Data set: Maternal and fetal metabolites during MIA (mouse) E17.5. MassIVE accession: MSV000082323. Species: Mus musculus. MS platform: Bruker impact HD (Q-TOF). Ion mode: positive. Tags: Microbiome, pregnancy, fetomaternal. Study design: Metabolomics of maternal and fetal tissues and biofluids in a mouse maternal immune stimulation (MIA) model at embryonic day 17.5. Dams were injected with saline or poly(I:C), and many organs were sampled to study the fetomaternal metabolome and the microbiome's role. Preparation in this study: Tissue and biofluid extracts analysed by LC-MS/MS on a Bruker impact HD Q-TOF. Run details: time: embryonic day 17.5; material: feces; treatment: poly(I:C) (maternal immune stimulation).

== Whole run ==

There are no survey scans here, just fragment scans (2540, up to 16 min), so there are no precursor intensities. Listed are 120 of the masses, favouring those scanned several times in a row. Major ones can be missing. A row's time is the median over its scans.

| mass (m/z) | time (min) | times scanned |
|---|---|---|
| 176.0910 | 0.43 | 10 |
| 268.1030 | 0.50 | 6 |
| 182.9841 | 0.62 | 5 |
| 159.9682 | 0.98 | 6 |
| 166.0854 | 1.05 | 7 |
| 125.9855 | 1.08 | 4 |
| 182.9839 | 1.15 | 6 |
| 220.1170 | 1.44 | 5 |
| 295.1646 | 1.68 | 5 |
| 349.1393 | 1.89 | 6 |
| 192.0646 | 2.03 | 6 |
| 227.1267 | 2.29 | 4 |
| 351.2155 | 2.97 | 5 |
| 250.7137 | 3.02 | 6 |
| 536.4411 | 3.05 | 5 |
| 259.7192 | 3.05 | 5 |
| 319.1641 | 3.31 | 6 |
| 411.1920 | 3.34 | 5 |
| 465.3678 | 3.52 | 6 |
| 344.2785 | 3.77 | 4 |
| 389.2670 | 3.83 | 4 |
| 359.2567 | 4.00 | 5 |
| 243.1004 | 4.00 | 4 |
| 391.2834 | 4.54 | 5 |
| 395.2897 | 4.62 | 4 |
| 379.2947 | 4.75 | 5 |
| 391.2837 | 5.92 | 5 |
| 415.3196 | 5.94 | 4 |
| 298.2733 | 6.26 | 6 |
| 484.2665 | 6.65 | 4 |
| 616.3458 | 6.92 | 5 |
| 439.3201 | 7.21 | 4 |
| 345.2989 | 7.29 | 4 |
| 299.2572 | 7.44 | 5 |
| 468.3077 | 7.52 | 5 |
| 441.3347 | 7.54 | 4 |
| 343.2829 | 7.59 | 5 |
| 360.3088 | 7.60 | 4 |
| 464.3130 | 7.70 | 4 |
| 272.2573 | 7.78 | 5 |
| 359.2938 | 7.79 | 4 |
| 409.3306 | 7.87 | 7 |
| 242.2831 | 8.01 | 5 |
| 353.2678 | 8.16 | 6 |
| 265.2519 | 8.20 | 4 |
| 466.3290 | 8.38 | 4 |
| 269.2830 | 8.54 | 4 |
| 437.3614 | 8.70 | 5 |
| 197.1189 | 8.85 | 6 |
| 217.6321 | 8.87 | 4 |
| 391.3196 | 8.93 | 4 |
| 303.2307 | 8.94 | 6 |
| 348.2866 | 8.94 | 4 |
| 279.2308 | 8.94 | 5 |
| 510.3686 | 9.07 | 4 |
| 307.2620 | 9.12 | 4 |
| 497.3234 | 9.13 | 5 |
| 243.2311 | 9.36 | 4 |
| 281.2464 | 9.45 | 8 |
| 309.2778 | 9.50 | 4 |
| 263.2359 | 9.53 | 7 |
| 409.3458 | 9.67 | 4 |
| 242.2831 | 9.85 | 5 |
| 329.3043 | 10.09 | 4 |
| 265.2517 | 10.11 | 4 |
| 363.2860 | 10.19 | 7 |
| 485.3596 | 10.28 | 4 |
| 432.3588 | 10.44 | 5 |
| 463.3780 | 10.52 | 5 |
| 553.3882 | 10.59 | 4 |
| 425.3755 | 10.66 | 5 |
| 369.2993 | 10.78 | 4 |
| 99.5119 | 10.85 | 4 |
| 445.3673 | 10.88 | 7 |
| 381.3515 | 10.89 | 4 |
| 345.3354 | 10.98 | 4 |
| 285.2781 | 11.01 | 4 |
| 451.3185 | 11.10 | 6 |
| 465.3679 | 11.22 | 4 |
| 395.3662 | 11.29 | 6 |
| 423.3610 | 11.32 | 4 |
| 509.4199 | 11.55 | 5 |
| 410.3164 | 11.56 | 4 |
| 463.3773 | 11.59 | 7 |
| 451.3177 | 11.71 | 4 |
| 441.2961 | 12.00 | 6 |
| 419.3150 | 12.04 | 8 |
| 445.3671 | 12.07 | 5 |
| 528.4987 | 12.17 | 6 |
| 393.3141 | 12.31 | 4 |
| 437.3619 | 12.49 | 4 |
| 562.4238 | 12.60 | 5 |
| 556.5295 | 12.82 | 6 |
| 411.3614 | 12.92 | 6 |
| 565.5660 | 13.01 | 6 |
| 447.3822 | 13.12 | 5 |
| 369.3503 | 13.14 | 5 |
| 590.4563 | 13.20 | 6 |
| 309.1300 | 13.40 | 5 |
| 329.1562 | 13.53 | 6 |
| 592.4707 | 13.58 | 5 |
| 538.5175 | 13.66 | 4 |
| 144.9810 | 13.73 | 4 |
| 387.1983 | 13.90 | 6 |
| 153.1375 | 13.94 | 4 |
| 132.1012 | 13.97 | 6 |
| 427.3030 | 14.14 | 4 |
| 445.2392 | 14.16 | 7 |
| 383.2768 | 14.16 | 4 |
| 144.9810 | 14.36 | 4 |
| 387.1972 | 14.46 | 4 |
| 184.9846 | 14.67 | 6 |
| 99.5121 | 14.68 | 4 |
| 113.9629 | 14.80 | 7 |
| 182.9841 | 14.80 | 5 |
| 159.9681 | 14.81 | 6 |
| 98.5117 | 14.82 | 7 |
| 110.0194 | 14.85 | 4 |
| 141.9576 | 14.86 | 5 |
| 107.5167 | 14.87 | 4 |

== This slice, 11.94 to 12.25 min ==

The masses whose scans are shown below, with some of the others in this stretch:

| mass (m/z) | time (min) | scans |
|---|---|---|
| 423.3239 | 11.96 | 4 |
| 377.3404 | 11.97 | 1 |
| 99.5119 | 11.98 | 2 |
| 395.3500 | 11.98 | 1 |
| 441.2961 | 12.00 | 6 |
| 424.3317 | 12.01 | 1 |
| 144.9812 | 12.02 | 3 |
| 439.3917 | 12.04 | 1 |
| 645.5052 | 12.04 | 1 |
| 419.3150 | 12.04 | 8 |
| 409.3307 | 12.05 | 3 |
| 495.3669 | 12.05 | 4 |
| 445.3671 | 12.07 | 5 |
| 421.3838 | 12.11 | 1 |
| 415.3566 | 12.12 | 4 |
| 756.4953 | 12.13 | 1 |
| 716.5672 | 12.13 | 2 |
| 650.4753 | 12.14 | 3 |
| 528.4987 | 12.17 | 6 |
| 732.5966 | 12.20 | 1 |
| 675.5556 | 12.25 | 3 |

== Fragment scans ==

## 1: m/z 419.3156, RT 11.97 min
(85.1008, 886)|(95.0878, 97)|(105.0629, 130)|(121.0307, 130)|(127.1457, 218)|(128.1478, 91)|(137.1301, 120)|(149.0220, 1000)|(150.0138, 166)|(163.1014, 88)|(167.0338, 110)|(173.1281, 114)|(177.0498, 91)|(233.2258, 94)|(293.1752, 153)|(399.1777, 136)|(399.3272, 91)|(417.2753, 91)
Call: Ion formula probably C26H43O4+. Class: Benzene and substituted derivatives.
Peak assignments: 233.2258 C17H29+ | 167.0338 C8H7O4+ | 149.0220 C8H5O3+ | 85.1008 C6H13+

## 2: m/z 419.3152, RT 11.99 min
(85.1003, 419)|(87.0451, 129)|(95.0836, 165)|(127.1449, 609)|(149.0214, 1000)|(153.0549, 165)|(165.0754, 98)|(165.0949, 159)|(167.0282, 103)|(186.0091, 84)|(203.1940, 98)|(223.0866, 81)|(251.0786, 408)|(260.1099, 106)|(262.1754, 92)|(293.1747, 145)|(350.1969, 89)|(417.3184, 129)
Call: Ion formula C26H43O4+; adduct and structure open.

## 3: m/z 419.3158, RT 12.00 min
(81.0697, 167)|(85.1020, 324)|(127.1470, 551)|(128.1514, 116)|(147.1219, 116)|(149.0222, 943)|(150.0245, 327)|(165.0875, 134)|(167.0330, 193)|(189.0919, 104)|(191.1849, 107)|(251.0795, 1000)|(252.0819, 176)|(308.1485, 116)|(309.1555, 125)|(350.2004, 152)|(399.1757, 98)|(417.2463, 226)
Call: Ion C26H43O4+, likely [M+H]+ of C26H42O4; structure open. Some main peaks are unassigned, so the spectrum may be mixed.

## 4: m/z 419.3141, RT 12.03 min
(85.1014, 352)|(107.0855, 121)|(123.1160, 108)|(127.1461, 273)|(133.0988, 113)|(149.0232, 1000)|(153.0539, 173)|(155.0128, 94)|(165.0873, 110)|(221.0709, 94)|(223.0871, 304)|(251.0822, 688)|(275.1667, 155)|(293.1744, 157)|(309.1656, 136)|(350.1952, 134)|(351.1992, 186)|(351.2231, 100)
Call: Ion formula C26H43O4+; adduct and structure open.

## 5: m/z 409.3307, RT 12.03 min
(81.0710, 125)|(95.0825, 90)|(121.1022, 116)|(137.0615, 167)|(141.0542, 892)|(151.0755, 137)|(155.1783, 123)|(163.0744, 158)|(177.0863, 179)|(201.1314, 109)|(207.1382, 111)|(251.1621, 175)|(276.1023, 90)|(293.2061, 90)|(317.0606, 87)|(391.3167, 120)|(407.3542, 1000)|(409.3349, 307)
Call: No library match. No confident formula. Low-mass fragments fit 155.1783 C11H23+, 151.0755 C9H11O2+, 141.0542 C7H9O3+.

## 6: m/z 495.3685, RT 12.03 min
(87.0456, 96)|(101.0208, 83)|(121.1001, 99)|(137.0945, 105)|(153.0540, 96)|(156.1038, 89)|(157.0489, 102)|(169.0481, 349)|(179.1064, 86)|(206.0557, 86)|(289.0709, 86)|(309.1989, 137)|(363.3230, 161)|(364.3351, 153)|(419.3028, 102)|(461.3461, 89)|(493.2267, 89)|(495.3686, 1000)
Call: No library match. No confident formula. Low-mass fragments fit 121.1001 C9H13+.

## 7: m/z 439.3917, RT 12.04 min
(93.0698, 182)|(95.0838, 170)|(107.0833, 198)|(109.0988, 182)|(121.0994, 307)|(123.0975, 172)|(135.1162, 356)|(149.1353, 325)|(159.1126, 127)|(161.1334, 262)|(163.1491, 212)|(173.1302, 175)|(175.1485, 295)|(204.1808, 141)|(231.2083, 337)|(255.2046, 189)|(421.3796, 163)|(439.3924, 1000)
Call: Ion formula C31H51O+; adduct and structure open.

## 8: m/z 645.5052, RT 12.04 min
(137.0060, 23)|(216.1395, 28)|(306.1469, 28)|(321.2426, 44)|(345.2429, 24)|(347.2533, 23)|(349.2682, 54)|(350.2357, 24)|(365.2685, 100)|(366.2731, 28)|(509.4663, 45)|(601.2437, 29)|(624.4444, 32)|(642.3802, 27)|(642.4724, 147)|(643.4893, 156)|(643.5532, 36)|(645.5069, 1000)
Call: Ion formula probably C38H70NaO6+. A better scan would help confirm this.

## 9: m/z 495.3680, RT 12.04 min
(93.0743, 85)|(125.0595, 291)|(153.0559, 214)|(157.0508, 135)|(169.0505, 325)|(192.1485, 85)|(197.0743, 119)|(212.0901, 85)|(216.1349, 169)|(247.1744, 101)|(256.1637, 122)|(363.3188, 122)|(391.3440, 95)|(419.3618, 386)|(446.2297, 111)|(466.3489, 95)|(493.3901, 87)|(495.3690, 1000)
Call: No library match. No confident formula. Low-mass fragments fit 125.0595 C7H9O2+.

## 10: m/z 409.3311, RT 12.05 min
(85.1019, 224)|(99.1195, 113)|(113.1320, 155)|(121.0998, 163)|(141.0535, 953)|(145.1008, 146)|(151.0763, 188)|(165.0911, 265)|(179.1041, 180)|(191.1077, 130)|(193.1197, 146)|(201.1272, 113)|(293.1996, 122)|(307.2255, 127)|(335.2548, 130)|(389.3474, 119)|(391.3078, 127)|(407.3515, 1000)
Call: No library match. No confident formula. Low-mass fragments fit 165.0911 C10H13O2+, 145.1008 C11H13+, 121.0998 C9H13+, 113.1320 C8H17+.

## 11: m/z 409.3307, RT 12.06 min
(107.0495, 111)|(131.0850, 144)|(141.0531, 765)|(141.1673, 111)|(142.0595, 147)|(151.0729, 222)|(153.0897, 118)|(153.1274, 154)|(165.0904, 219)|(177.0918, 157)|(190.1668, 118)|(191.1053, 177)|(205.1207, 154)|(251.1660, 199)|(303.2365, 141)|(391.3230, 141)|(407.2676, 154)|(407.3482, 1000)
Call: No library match. No confident formula. Low-mass fragments fit 153.1274 C10H17O+, 142.0595 C5H8N3O2+, 131.0850 C10H11+, 107.0495 C7H7O+.

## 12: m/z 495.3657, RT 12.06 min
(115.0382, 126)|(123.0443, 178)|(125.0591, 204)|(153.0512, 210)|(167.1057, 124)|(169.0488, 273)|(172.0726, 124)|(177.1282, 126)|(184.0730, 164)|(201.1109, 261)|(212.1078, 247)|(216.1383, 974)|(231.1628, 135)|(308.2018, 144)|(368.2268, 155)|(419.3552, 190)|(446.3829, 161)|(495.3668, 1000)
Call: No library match. No confident formula. Low-mass fragments fit 123.0443 C7H7O2+, 115.0382 C5H7O3+.

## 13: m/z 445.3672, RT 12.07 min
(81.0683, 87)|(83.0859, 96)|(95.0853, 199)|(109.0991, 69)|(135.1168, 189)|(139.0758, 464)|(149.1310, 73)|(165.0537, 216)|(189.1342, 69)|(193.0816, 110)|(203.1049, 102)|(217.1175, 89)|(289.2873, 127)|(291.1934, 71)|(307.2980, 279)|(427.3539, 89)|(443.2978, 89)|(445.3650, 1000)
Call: Ion C29H49O3+, likely [M+H]+ of C29H48O3; structure open.
Peak assignments: 445.3650 precursor | 427.3539 C29H47O2+ | 307.2980 C21H39O+ | 291.1934 C18H27O3+ | 289.2873 C21H37+ | 203.1049 C13H15O2+ | 165.0537 C9H9O3+ | 149.1310 C11H17+ | 135.1168 C10H15+ | 95.0853 C7H11+ | 83.0859 C6H11+ | 81.0683 C6H9+

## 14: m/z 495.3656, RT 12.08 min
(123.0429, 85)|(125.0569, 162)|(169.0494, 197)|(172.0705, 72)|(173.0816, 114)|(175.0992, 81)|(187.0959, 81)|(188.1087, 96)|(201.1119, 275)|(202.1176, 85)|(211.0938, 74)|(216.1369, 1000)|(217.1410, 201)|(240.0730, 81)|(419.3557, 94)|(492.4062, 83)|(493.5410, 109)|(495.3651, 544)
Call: Ion formula probably C29H51O6+. A better scan would help confirm this.

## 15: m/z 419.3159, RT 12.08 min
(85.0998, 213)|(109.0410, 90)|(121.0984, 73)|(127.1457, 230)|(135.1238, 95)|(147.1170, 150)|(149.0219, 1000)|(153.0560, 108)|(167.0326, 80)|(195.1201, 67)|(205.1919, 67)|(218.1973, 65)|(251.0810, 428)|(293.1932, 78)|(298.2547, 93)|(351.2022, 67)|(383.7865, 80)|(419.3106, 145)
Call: Ion formula probably C26H43O4+. Class: Benzene and substituted derivatives.
Peak assignments: 419.3106 precursor | 167.0326 C8H7O4+ | 149.0219 C8H5O3+ | 147.1170 C11H15+ | 85.0998 C6H13+
Candidates for C26H42O4 [M+H]+, with the chance of each: 10% Diisononyl phthalate, CC(C)CCCCCCOC(=O)c1ccccc1C(=O)OCCCCCCC(C)C | 4% Octyl decyl phthalate, CCCCCCCCCCOC(=O)c1ccccc1C(=O)OCCCCCCCC | 3% bis(4,5-dimethylheptyl) benzene-1,2-dicarboxylate, CCC(C)C(C)CCCOC(=O)c1ccccc1C(=O)OCCCC(C)C(C)CC | 83% none of these

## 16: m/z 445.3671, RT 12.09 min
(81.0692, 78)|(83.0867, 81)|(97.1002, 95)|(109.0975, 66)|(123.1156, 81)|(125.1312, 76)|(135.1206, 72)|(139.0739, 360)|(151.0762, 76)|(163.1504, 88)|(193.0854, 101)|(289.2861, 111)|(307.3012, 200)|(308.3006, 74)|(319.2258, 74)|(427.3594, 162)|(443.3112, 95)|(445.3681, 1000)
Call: Ion formula C29H49O3+; adduct and structure open.

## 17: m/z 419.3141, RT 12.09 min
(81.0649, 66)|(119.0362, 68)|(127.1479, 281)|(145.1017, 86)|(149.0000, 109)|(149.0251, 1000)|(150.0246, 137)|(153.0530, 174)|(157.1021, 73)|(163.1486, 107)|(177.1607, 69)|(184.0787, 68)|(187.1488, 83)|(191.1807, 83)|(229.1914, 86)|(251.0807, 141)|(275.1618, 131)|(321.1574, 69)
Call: Ion C26H43O4+, likely [M+H]+ of C26H42O4; structure open. Some main peaks are unassigned, so the spectrum may be mixed.

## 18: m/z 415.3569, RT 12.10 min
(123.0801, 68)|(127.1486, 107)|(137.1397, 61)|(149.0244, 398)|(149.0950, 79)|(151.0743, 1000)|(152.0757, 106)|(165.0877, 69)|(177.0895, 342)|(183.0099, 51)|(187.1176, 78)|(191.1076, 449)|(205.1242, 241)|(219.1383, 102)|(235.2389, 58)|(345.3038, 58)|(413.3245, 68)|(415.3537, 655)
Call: Ion formula probably C28H47O2+.

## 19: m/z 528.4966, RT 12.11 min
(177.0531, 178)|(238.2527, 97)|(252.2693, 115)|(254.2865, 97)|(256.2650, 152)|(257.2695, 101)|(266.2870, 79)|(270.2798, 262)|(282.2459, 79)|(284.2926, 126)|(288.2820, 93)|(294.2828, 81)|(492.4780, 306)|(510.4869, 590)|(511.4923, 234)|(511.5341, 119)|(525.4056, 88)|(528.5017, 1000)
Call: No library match. No confident formula. Losses from the precursor: H2O to 510.4869.

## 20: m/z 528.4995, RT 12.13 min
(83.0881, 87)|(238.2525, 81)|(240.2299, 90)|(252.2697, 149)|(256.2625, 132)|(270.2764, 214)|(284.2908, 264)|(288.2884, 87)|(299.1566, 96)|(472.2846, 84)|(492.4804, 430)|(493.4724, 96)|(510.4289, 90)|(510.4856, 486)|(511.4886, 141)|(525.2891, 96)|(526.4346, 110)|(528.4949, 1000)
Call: Ion formula probably C32H66NO4+.

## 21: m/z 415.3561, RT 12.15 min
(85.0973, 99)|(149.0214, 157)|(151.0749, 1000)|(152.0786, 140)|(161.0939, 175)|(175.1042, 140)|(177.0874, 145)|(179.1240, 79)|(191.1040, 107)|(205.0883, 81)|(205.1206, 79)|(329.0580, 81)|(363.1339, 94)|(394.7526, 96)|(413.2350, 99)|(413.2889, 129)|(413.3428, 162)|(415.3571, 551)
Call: Ion formula probably C28H47O2+.

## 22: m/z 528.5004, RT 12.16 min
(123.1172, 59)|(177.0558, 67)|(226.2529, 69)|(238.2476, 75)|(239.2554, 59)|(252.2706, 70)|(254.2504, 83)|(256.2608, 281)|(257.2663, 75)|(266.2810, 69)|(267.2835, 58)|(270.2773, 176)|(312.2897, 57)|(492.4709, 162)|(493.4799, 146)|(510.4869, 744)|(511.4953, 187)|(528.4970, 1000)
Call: Ion C32H66NO4+, likely [M+H]+ of C32H65NO4; structure open. Class: Sphingolipids.
Peak assignments: 528.4970 precursor | 510.4869 C32H64NO3+ | 312.2897 C19H38NO2+ | 270.2773 C17H36NO+ | 266.2810 C18H36N+ | 256.2608 C16H34NO+ | 226.2529 C15H32N+ | 123.1172 C9H15+

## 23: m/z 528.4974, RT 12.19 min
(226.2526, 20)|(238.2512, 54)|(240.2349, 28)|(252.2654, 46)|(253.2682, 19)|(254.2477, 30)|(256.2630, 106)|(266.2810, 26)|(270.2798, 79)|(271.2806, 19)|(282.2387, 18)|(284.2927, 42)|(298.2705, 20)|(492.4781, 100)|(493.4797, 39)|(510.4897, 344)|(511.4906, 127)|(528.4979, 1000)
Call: Ion formula C32H66NO4+; adduct and structure open. Class: Sphingolipids.
Peak assignments: 528.4979 precursor | 492.4781 C32H62NO2+ | 298.2705 C18H36NO2+ | 284.2927 C18H38NO+ | 266.2810 C18H36N+ | 256.2630 C16H34NO+ | 254.2477 C16H32NO+ | 252.2654 C17H34N+ | 238.2512 C16H32N+ | 226.2526 C15H32N+

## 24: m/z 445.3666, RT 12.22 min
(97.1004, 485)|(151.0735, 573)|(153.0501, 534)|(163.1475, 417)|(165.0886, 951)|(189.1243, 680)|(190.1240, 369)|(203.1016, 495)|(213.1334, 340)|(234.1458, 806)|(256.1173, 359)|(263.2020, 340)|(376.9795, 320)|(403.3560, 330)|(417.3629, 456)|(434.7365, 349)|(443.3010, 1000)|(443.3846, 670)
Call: Ion formula probably C29H49O3+.

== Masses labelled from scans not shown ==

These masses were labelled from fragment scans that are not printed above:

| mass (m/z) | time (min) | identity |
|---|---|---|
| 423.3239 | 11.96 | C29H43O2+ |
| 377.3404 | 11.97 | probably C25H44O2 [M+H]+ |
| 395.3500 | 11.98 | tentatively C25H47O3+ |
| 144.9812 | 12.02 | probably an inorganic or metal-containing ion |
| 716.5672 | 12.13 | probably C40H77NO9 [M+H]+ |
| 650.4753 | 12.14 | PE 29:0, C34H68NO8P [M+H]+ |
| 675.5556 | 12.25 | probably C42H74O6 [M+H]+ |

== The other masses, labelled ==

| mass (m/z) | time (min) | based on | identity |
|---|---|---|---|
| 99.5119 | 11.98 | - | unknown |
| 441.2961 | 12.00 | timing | probably [M+Na]+ of the molecule that gives 419.3150 (C26H42O4) |
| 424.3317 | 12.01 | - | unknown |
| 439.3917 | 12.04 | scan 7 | probably C31H51O+ |
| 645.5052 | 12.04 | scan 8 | tentatively C38H70NaO6+ |
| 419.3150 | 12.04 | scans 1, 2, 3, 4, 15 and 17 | probably C26H42O4 [M+H]+ (the spectrum may be mixed) |
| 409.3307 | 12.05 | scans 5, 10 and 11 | unknown |
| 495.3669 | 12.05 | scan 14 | tentatively C29H51O6+ |
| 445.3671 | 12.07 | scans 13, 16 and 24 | probably C29H48O3 [M+H]+ |
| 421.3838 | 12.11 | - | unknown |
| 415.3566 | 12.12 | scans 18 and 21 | tentatively C28H47O2+ |
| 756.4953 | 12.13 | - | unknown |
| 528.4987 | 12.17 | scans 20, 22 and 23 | probably C32H65NO4 [M+H]+ |
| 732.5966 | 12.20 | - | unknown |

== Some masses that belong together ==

- At 12.04 min, 2 masses probably come from one molecule, C26H42O4: 419.3150 [M+H]+ and 441.2961 [M+Na]+.